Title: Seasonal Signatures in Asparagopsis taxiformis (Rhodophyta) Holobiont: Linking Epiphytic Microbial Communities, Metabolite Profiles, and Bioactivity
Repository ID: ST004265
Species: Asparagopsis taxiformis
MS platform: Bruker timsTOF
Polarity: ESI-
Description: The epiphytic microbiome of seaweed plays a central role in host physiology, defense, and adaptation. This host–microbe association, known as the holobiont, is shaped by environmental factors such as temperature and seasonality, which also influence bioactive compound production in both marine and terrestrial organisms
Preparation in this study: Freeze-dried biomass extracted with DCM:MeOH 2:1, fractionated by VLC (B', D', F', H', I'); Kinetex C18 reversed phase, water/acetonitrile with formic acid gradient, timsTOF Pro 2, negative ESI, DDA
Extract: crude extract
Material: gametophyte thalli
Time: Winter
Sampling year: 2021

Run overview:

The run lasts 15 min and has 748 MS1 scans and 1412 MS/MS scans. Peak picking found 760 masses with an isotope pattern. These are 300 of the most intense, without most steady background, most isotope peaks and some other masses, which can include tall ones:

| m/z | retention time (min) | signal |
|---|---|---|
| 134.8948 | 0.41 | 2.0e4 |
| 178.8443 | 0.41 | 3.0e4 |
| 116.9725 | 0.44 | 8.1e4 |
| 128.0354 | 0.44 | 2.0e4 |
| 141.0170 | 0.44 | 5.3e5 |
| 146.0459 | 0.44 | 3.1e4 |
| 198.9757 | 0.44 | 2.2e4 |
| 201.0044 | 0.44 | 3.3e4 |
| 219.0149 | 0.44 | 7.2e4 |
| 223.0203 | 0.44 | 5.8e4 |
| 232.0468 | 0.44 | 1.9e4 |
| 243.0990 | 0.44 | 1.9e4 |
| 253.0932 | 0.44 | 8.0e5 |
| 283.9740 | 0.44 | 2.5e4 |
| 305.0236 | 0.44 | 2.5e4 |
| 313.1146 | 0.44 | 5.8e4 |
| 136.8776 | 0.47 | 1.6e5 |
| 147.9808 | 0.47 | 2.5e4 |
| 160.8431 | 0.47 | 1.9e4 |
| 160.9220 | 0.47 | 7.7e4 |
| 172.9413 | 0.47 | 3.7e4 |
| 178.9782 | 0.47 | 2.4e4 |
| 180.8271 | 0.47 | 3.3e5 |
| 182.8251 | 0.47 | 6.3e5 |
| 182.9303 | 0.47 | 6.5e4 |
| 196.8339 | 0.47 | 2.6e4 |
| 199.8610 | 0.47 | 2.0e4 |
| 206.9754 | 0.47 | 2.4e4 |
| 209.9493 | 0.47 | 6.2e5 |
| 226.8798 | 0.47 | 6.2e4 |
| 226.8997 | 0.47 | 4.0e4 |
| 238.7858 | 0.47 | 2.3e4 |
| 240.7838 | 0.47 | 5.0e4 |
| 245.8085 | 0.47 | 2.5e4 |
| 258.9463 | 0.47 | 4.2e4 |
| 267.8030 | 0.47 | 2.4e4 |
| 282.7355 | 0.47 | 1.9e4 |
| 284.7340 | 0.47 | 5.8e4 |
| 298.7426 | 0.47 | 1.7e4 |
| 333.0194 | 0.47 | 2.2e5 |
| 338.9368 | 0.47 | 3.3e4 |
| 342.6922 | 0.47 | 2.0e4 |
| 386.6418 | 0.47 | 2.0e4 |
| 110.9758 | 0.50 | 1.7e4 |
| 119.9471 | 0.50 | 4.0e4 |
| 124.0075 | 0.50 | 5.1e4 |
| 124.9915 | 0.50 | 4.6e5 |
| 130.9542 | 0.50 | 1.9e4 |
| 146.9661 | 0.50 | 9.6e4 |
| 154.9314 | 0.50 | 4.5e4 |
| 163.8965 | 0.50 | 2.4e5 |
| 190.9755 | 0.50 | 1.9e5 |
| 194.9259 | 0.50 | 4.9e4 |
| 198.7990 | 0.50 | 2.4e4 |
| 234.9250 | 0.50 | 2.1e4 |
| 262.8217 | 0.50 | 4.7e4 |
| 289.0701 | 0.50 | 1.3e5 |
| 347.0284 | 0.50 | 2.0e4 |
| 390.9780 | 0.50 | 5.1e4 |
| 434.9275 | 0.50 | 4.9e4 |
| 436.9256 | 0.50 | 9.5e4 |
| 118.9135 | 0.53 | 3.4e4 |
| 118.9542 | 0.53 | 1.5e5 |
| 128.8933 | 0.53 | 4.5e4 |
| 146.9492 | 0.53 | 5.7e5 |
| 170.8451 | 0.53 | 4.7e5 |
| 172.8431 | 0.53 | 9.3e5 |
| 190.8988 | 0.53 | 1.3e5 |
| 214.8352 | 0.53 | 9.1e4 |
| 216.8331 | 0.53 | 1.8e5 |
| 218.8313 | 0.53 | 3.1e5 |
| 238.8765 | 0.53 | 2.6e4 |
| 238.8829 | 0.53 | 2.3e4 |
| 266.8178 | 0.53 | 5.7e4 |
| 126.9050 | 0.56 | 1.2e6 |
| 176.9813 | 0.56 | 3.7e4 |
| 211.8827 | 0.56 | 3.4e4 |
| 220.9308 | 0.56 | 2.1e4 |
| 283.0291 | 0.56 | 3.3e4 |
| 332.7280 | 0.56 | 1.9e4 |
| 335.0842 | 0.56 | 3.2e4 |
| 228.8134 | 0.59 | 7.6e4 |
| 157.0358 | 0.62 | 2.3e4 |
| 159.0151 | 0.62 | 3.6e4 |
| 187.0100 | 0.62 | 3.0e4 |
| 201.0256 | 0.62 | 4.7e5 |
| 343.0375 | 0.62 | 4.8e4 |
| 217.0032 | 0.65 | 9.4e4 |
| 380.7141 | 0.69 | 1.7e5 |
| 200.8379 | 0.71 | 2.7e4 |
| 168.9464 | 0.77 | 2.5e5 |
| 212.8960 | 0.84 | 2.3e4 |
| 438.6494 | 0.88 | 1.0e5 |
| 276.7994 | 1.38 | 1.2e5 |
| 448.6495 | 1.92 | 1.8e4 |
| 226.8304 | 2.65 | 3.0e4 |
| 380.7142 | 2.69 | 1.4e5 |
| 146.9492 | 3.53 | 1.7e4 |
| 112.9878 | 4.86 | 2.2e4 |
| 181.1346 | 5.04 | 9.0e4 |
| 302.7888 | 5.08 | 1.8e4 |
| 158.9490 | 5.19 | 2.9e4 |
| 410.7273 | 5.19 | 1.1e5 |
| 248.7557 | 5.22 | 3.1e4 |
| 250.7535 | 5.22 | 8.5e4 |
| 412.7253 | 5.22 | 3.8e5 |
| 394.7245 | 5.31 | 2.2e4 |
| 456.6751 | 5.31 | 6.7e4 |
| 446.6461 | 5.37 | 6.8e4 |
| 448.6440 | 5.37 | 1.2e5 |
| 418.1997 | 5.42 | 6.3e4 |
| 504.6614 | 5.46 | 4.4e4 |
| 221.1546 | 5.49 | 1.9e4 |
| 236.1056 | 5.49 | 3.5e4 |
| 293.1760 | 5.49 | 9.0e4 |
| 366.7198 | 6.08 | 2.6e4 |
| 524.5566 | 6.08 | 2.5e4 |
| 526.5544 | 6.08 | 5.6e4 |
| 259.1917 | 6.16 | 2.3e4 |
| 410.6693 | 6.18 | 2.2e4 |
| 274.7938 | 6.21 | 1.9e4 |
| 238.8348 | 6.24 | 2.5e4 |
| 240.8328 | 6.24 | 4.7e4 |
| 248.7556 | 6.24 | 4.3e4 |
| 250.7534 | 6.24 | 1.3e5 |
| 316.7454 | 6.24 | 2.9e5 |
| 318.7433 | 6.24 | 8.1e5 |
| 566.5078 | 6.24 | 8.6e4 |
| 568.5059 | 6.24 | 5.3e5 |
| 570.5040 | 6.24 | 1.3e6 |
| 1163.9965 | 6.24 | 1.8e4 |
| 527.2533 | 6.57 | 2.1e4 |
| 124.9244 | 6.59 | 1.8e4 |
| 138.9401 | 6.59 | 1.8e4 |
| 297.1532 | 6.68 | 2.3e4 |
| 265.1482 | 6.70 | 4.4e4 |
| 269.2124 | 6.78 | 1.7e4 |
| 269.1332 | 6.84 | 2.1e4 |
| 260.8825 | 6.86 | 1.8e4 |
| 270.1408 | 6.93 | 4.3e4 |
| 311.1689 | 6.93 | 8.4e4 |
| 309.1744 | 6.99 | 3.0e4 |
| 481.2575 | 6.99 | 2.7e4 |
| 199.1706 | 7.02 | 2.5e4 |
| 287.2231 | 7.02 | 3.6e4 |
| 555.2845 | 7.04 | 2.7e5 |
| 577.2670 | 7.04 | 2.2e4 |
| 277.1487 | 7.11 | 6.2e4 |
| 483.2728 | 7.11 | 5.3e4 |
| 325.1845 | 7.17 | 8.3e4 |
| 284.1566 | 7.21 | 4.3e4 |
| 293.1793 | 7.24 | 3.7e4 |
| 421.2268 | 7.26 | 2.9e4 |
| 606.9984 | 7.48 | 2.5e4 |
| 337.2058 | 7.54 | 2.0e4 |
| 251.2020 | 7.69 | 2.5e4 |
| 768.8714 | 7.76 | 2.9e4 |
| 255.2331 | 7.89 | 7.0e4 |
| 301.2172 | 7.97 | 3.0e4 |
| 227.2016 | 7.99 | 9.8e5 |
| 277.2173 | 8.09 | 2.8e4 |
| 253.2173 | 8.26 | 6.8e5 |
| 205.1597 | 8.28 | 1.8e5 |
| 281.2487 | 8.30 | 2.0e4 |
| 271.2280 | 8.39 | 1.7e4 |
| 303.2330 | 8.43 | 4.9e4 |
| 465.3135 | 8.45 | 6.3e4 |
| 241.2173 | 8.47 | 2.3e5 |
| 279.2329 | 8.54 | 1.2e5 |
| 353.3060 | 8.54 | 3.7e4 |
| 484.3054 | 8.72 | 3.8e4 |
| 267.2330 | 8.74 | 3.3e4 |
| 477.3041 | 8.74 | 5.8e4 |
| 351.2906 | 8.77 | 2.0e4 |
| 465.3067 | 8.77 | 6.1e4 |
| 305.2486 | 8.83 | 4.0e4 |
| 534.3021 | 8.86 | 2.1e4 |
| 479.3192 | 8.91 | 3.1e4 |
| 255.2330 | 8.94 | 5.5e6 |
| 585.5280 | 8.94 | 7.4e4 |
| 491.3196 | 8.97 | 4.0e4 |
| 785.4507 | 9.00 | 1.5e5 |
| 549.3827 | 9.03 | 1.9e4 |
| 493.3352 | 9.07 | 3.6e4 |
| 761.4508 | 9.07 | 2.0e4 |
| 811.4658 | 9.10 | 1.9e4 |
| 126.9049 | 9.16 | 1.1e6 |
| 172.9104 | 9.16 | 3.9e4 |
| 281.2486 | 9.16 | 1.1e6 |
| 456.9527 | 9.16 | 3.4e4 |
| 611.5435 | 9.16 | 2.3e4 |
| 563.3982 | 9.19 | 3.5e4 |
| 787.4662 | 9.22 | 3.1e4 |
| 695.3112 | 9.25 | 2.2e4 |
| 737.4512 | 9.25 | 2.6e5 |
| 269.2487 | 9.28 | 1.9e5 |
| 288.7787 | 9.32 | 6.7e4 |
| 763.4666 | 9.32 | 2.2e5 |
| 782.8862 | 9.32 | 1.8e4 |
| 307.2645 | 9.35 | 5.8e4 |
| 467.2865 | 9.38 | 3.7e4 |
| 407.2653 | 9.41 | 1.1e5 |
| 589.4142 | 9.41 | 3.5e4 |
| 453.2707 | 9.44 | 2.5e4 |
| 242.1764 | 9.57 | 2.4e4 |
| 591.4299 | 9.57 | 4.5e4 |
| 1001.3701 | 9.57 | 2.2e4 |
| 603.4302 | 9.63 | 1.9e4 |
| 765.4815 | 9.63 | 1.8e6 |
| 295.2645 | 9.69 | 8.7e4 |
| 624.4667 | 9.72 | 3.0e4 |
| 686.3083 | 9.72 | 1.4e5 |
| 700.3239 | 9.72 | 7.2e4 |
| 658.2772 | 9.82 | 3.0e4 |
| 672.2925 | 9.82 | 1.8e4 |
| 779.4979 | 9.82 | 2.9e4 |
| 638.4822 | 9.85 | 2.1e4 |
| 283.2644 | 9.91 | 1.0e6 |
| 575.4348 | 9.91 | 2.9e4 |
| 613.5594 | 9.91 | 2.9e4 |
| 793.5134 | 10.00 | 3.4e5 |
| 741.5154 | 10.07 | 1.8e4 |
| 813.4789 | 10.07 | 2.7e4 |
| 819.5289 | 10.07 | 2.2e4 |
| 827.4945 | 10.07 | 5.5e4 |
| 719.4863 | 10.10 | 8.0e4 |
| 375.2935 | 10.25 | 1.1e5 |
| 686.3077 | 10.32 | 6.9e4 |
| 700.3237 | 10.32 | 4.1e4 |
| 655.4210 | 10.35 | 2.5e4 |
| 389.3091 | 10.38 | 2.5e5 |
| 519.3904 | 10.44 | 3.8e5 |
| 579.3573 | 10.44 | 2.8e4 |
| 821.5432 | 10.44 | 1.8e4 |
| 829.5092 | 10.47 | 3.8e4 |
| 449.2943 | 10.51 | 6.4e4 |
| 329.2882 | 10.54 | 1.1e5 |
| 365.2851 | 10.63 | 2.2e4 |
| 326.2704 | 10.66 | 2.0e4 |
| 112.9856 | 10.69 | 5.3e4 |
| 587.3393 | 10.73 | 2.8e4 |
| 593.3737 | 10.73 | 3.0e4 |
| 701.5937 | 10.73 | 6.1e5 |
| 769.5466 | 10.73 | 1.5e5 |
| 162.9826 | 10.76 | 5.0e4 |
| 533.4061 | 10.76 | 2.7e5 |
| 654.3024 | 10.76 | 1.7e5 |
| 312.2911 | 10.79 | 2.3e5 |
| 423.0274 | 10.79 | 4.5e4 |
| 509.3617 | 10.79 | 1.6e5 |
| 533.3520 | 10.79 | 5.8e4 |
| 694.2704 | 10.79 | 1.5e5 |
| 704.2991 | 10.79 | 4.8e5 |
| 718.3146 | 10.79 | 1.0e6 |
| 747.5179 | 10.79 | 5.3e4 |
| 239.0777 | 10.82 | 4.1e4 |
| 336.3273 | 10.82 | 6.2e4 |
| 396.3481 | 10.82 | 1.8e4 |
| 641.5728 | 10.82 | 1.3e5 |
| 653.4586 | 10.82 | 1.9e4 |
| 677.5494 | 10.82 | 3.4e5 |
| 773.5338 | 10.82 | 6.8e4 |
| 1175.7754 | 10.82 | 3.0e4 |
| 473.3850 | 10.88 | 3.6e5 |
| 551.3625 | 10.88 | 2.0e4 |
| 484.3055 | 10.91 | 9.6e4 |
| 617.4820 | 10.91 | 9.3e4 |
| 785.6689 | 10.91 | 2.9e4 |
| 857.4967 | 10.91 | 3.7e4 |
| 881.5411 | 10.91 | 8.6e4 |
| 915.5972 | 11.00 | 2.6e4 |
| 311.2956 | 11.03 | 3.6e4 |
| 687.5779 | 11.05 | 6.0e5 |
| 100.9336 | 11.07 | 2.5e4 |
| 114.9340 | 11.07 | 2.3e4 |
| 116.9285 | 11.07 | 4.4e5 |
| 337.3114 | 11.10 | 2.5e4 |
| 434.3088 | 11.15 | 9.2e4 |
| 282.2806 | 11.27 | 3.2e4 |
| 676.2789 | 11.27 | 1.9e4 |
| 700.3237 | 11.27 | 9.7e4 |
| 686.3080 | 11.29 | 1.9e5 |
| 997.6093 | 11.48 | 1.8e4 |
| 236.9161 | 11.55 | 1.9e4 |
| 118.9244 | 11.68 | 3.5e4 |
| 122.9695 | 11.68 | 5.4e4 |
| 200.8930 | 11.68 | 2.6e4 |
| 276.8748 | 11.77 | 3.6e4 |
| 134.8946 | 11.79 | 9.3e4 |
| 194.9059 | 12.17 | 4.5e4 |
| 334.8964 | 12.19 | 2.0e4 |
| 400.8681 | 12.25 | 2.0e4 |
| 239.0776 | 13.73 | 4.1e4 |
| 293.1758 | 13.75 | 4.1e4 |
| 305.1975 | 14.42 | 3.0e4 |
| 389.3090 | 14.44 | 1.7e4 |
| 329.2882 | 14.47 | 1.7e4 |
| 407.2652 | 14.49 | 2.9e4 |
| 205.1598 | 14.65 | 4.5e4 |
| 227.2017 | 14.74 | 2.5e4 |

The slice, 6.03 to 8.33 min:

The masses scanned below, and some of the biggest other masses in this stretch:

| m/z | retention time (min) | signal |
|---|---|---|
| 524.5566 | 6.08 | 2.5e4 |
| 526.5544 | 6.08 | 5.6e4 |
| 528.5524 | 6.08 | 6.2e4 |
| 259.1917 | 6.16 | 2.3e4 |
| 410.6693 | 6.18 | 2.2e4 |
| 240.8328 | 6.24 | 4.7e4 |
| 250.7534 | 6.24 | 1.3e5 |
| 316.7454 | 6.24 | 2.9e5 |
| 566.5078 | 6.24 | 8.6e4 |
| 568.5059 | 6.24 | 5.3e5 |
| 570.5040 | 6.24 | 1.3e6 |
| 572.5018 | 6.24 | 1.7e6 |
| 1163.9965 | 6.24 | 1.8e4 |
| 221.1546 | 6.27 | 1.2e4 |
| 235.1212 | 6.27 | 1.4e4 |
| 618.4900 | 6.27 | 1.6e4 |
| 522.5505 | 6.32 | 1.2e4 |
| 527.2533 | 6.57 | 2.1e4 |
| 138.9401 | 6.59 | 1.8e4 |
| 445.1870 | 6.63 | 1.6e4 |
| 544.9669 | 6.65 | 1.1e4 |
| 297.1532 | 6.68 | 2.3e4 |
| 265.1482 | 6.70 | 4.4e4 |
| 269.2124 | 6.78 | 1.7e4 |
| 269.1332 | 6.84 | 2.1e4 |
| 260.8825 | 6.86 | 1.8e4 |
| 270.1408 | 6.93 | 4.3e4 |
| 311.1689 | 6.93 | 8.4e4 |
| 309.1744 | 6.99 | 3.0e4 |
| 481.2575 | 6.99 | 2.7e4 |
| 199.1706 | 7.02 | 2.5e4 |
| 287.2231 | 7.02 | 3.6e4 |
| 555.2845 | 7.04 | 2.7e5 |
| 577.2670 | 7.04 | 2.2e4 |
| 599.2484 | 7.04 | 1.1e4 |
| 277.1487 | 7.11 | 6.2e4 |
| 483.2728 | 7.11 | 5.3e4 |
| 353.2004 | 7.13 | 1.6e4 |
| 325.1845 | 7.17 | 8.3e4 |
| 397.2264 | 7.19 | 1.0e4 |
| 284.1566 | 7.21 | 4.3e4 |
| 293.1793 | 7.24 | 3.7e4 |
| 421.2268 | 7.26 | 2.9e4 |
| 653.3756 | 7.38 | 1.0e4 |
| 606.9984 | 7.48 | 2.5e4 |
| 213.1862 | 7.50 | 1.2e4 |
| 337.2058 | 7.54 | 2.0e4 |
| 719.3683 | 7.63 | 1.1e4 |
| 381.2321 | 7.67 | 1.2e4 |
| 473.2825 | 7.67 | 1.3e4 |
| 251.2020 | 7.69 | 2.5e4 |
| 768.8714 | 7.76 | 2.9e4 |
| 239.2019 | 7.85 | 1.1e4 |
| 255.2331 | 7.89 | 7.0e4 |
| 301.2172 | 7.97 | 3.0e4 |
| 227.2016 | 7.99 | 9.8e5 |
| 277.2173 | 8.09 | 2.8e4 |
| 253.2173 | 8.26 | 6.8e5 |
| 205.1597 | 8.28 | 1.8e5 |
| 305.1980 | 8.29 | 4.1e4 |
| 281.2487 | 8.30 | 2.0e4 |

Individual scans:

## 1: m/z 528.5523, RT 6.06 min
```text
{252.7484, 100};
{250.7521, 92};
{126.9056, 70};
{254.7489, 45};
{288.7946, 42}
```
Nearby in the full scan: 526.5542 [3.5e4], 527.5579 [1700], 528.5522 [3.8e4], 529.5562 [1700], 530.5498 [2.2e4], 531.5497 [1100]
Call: Reads as inorganic or metal-containing ion. A better scan would help confirm this.

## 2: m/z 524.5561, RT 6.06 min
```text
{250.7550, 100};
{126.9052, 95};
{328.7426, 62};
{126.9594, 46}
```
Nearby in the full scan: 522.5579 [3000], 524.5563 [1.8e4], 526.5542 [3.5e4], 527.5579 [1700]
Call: Reads as inorganic or metal-containing ion.

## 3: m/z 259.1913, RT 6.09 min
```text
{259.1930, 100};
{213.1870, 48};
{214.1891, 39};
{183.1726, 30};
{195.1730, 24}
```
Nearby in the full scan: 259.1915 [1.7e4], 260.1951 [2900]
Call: Composition C14H27O4-; not identified further.

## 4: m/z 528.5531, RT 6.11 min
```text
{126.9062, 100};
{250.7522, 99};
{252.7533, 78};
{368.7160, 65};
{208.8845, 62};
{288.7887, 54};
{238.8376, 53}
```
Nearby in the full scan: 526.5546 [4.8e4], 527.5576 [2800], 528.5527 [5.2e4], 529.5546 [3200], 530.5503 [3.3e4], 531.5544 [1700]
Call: Reads as inorganic or metal-containing ion.

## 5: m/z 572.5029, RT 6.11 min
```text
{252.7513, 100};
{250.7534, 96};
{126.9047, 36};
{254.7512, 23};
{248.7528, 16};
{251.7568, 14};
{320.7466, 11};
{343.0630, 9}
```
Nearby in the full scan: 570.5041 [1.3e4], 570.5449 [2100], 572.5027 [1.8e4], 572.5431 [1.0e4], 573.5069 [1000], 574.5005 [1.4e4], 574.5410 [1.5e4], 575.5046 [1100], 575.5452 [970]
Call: Reads as inorganic or metal-containing ion.

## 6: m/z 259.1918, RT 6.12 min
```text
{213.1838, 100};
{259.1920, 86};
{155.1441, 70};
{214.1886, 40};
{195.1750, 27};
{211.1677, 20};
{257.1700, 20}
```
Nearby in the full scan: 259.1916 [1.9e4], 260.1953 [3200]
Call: Composition C14H27O4-; not identified further. A better scan would help confirm this.

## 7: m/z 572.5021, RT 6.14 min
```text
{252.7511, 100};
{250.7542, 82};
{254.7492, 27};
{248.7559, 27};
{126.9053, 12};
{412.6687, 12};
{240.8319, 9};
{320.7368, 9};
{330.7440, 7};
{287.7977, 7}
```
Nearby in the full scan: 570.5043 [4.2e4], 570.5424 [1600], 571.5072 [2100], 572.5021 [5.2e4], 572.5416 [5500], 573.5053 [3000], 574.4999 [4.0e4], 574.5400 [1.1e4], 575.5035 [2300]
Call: Reads as inorganic or metal-containing ion.

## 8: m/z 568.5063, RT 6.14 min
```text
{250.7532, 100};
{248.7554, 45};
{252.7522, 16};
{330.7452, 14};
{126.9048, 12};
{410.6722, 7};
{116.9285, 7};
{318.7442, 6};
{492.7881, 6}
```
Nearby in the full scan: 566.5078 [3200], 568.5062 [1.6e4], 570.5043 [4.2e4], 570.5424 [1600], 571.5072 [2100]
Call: Reads as inorganic or metal-containing ion.

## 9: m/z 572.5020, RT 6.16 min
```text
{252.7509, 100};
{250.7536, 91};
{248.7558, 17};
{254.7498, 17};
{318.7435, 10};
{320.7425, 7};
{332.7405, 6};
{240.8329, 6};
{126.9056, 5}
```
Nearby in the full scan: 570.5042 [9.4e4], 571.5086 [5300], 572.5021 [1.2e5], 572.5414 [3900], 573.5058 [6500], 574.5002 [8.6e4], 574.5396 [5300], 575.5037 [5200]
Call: Reads as inorganic or metal-containing ion.

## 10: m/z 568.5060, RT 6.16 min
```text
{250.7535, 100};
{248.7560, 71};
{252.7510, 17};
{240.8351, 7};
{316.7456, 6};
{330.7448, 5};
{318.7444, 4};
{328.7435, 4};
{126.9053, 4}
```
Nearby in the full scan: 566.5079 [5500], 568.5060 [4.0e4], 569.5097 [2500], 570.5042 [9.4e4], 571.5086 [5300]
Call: Reads as inorganic or metal-containing ion.

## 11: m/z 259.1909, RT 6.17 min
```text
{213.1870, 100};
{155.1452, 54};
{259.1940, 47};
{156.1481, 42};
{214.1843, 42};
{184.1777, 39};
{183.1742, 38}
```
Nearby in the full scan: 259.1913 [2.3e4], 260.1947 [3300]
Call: Composition C14H27O4-; not identified further. A better scan would help confirm this.

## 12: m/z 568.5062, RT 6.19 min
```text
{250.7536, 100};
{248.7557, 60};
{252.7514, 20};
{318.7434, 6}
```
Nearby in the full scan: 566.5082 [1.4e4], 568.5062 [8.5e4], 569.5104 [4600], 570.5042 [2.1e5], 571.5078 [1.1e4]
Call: Reads as inorganic or metal-containing ion.

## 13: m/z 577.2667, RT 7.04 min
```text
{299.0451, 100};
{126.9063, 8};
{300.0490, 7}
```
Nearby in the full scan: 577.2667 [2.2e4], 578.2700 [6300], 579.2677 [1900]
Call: A weak lead: SQMG 16:0, C25H48O11S, [M+Na-2H]-. This ion alone may not settle the call.
Fragment ions:
  m/z 299.0451 C9H15O9S-

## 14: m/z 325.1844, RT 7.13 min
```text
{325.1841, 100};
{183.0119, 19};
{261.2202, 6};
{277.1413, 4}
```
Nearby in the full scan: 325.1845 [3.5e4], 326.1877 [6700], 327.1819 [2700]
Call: Likely formula C18H30O3S ([M-H]-, ion C18H29O3S-). Likely class: Benzene and substituted derivatives.
Fragment ions:
  m/z 183.0119 C8H7O3S-
  m/z 325.1841 precursor

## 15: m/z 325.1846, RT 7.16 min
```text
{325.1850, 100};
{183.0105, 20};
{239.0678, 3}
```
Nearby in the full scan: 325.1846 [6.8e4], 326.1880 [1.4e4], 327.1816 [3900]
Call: Composition C18H29O3S-; not identified further. A better scan would help confirm this.

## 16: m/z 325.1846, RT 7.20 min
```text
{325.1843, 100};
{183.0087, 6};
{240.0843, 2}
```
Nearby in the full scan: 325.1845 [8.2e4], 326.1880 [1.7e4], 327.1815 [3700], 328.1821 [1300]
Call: Ion formula probably C18H29O3S-. A better scan would help confirm this.

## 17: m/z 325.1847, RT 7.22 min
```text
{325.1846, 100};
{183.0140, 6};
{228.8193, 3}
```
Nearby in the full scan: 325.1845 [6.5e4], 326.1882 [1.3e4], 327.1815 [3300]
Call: Composition C18H29O3S-; not identified further. A better scan would help confirm this.

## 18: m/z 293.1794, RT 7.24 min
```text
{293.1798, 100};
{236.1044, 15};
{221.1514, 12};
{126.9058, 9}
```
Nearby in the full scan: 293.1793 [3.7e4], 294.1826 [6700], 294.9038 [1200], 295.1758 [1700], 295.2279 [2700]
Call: Composition C14H29O4S-; not identified further. A better scan would help confirm this.

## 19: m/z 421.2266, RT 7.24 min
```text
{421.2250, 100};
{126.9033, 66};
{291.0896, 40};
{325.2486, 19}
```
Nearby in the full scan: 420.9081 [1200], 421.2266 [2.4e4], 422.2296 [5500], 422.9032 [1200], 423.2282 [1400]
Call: Ion formula probably C20H37O7S-. A better scan would help confirm this.

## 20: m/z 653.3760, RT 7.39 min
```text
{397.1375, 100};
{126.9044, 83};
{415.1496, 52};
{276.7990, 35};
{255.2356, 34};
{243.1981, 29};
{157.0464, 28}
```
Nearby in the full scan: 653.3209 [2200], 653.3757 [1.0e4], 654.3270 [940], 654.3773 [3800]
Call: Ion formula probably C31H57O14-. A better scan would help confirm this.

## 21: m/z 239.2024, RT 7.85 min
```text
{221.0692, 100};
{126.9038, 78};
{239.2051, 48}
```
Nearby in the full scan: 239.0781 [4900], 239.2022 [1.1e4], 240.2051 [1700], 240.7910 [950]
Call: Composition C15H27O2-; not identified further. A better scan would help confirm this. Much of the strong signal is not assigned to this ion.

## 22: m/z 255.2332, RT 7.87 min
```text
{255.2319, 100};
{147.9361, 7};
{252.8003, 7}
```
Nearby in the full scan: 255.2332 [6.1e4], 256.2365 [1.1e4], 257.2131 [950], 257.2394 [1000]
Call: Composition C16H31O2-; not identified further. Possibly formed in the source.

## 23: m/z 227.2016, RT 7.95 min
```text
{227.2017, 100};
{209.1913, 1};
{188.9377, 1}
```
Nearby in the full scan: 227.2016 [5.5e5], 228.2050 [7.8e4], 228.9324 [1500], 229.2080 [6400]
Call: Likely formula C14H28O2 ([M-H]-, ion C14H27O2-). Likely class: Fatty Acyls.
Fragment ions:
  m/z 209.1913 C14H25O- (H2O lost)
  m/z 227.2017 precursor

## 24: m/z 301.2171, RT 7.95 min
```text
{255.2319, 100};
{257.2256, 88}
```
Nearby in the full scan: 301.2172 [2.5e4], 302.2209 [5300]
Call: Ion formula probably C20H29O2-. A better scan would help confirm this. Much of the strong signal is not assigned to this ion.

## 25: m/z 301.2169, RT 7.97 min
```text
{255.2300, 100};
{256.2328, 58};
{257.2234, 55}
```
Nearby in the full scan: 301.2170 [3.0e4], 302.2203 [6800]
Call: Ion formula probably C20H29O2-. A better scan would help confirm this. Much of the strong signal is not assigned to this ion.

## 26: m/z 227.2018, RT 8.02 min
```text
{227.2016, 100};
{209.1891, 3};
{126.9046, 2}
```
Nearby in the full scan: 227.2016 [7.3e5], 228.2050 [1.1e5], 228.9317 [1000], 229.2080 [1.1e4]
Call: Composition C14H27O2-; not identified further. A better scan would help confirm this.

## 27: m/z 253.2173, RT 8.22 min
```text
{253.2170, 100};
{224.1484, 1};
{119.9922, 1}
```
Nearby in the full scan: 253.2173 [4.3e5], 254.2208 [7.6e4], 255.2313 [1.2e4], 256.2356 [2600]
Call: Ion formula probably C16H29O2-. A better scan would help confirm this.

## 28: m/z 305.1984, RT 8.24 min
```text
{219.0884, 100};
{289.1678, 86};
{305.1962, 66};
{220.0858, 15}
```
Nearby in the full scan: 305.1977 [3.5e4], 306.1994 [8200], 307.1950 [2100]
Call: Ion formula probably C15H29O6-. A better scan would help confirm this.

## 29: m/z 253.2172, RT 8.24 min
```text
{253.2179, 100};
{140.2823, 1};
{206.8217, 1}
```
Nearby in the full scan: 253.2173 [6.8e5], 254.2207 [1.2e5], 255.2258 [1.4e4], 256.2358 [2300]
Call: Composition C16H29O2-; not identified further. A better scan would help confirm this.

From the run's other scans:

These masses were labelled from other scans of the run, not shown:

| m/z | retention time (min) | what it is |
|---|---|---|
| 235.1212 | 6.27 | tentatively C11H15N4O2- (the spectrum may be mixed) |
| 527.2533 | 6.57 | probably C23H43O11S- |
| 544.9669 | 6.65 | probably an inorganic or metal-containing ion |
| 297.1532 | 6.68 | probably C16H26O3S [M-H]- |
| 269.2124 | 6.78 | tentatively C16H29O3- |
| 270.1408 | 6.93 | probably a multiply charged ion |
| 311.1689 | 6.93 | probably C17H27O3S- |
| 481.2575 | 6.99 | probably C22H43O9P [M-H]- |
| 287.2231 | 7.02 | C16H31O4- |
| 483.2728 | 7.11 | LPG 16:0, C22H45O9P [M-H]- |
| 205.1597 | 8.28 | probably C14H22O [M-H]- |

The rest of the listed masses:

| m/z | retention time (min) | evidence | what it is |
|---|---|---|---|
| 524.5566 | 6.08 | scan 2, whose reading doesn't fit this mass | unassigned |
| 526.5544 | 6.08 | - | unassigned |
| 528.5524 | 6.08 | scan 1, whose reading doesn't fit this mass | unassigned |
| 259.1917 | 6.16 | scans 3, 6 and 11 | probably C14H27O4- |
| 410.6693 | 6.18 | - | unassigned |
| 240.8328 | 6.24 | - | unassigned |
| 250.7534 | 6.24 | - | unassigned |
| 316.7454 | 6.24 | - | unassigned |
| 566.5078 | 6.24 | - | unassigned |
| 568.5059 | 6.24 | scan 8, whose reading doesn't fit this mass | unassigned |
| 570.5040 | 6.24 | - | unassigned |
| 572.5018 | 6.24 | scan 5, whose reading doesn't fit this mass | unassigned |
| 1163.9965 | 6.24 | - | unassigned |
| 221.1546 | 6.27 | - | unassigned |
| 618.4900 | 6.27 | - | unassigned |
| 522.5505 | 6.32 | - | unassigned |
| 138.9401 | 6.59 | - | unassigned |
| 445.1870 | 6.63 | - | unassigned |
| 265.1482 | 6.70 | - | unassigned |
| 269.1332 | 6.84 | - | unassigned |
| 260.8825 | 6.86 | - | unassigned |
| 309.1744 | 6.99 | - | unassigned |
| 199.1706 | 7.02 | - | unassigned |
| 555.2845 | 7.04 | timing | probably [M-H]- of the molecule that gives 577.2670 (tentatively SQMG 16:0) |
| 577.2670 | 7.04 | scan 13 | tentatively SQMG 16:0, C25H48O11S [M+Na-2H]- |
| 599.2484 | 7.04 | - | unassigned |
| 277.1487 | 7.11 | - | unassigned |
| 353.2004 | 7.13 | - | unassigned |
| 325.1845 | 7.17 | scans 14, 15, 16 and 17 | probably C18H30O3S [M-H]- |
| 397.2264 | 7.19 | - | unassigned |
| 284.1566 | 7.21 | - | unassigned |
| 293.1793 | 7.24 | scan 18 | probably C14H29O4S- |
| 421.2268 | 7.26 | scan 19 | tentatively C20H37O7S- |
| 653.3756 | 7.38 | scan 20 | tentatively C31H57O14- |
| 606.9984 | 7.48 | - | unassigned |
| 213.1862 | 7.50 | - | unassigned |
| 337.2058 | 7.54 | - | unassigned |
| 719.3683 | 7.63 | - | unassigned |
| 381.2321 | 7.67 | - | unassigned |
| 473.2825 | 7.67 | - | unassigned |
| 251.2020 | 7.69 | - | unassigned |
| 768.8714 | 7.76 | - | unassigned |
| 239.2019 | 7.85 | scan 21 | probably C15H27O2- (the spectrum may be mixed) |
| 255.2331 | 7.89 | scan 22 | probably C16H31O2- |
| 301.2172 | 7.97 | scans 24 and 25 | tentatively C20H29O2- (the spectrum may be mixed) |
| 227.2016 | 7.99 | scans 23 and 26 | probably C14H28O2 [M-H]- |
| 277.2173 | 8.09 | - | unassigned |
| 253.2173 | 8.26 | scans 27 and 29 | tentatively C16H29O2- |
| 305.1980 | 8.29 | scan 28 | tentatively C15H29O6- |
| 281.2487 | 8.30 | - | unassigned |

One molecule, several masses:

- At 7.04 min, 2 masses probably come from one molecule, tentatively SQMG 16:0 (C25H48O11S): 577.2670 [M+Na-2H]- and 555.2845 [M-H]-.